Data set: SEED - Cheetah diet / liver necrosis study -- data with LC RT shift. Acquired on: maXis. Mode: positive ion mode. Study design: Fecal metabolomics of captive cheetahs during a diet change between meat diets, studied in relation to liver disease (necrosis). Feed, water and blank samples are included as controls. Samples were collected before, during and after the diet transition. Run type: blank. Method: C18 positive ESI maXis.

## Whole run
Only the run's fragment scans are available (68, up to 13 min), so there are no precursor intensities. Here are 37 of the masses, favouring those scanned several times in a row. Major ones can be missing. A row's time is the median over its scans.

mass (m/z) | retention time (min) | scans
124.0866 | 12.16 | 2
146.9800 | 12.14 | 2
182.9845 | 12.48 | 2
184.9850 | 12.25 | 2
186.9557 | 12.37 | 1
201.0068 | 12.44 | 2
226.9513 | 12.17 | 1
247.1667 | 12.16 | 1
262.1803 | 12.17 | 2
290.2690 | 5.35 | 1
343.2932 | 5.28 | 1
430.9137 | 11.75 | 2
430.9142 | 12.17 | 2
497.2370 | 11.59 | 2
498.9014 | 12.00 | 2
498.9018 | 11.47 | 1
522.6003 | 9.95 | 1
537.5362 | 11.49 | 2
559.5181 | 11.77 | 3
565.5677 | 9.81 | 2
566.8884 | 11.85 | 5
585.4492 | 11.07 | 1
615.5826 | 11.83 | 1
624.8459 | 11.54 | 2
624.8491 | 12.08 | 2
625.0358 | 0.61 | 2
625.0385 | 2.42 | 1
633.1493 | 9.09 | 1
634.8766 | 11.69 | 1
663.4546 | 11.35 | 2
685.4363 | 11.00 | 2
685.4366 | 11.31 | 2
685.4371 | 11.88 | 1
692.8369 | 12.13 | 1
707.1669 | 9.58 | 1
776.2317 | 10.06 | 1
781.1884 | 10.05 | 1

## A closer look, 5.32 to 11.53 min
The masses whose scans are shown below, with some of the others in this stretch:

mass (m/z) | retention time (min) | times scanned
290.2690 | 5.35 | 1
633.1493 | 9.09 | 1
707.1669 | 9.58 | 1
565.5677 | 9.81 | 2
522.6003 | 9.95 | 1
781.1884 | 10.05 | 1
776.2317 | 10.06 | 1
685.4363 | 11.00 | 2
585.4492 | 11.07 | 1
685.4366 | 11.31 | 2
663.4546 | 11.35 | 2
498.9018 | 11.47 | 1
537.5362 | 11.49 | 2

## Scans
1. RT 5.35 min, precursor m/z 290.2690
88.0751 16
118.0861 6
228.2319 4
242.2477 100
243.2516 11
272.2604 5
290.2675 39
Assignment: C16H36NO3+; most likely C16H35NO3 as [M+H]+. No structure assigned. (p = 0.81).
Structure candidates for C16H35NO3 [M+H]+, most likely first: N,N-bis(2-hydroxyethyl)dodecan-1-amine oxide, CCCCCCCCCCCC[N+]([O-])(CCO)CCO 0.46 | none of these 0.54
Assigned peaks: m/z 88.0751 C4H10NO+ | m/z 118.0861 C5H12NO2+ (C11H24O lost) | m/z 242.2477 C15H32NO+ (CH4O2 lost) | m/z 290.2675 precursor

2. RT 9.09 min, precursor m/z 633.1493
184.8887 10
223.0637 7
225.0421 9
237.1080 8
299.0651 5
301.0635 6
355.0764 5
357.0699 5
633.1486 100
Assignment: Reads as siloxane background ion. (p = 0.95)

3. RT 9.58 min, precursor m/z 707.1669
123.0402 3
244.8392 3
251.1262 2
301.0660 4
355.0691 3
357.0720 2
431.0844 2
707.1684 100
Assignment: Reads as siloxane background ion. This scan alone may not settle the call. (p = 0.93)

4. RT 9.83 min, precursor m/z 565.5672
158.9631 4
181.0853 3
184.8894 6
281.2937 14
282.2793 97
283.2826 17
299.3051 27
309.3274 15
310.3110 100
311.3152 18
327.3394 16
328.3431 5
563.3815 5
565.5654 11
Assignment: Ion formula probably C36H73N2O2+. This spectrum alone may not be enough to confirm it. (p = 0.83).
Structure candidates for C36H72N2O2 [M+H]+, most likely first: N-[2-(hexadecanoylamino)ethyl]octadecanamide, CCCCCCCCCCCCCCCCCC(=O)NCCNC(=O)CCCCCCCCCCCCCCC 0.11 | CCCCCCCCCCCCCCCC(=O)NCCN(CC)C(=O)CCCCCCCCCCCCCCC (in silico) 0.05 | none of these 0.84
Assigned peaks: m/z 282.2793 C18H36NO+ | m/z 299.3051 C18H39N2O+ | m/z 309.3274 C20H41N2+ | m/z 310.3110 C20H40NO+ | m/z 565.5654 precursor

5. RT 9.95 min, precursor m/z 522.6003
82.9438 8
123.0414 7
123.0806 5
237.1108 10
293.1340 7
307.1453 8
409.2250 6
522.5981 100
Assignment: Ion formula C36H76N+; adduct and structure open. This scan alone may not settle the call.

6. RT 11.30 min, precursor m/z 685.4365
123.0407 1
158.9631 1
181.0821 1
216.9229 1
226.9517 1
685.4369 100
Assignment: Ion formula probably C42H63NaO4P+. This scan alone may not settle the call.

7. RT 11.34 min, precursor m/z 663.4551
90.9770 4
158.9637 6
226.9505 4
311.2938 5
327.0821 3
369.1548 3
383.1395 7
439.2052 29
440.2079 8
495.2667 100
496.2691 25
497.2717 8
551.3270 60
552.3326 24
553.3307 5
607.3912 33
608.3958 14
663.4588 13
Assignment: Level 2: Tris(2,4-di-tert-butylphenyl)phosphate | C42H63O4P | [M+H]+ | CC(C)(C)c1ccc(OP(=O)(Oc2ccc(C(C)(C)C)cc2C(C)(C)C)Oc2ccc(C(C)(C)C)cc2C(C)(C)C)c(C(C)(C)C)c1 A positional isomer or stereoisomer could give the same spectrum.
Assigned peaks: m/z 383.1395 C22H24O4P+ | m/z 439.2052 C26H32O4P+ | m/z 495.2667 C30H40O4P+ (C12H24 lost) | m/z 551.3270 C34H48O4P+ (C8H16 lost) | m/z 607.3912 C38H56O4P+ (C4H8 lost) | m/z 663.4588 precursor

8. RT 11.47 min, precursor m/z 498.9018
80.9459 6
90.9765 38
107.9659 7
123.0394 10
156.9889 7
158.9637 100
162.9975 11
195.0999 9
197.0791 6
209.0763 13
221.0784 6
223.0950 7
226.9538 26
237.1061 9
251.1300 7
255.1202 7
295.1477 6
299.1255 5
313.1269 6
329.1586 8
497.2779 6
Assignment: Reads as salt cluster ion. (p = 0.96)

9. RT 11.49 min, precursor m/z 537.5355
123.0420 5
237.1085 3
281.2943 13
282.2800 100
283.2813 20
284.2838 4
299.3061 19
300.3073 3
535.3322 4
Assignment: C34H69N2O2+; most likely C34H68N2O2 as [M+H]+. No structure assigned. This scan alone may not settle the call. (p = 0.73).
Structure candidates for C34H68N2O2 [M+H]+, most likely first: N-[2-(hexadecanoylamino)ethyl]hexadecanamide, CCCCCCCCCCCCCCCC(=O)NCCNC(=O)CCCCCCCCCCCCCCC 0.32 | 2-hexyl-N-[2-(2-hexyldecanoylamino)ethyl]decanamide, CCCCCCCCC(CCCCCC)C(=O)NCCNC(=O)C(CCCCCC)CCCCCCCC 0.05 | none of these 0.63
Assigned peaks: m/z 281.2943 C18H37N2+ | m/z 282.2800 C18H36NO+ | m/z 299.3061 C18H39N2O+

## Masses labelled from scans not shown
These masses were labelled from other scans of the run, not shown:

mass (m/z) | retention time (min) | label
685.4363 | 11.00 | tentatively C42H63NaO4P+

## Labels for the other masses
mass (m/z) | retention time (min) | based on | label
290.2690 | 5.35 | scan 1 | probably C16H35NO3 [M+H]+
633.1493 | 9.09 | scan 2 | probably a siloxane background ion
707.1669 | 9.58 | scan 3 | probably a siloxane background ion
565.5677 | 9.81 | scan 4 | tentatively C36H73N2O2+
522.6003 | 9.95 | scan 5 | probably C36H76N+
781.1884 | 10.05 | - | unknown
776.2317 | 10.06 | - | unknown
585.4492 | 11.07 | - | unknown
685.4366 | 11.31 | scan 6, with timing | probably [M+Na]+ of the molecule that gives 663.4546 (putatively Tris(2,4-di-tert-butylphenyl)phosphate), usually a lab contaminant
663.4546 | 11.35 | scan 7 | putatively Tris(2,4-di-tert-butylphenyl)phosphate, C42H63O4P [M+H]+, usually a lab contaminant
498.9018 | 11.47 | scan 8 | probably a salt cluster ion
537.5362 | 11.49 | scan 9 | probably C34H68N2O2 [M+H]+

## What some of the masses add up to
- At 11.35 min, 2 masses probably come from one molecule, putatively Tris(2,4-di-tert-butylphenyl)phosphate (C42H63O4P), usually a lab contaminant: 663.4546 [M+H]+ and 685.4366 [M+Na]+.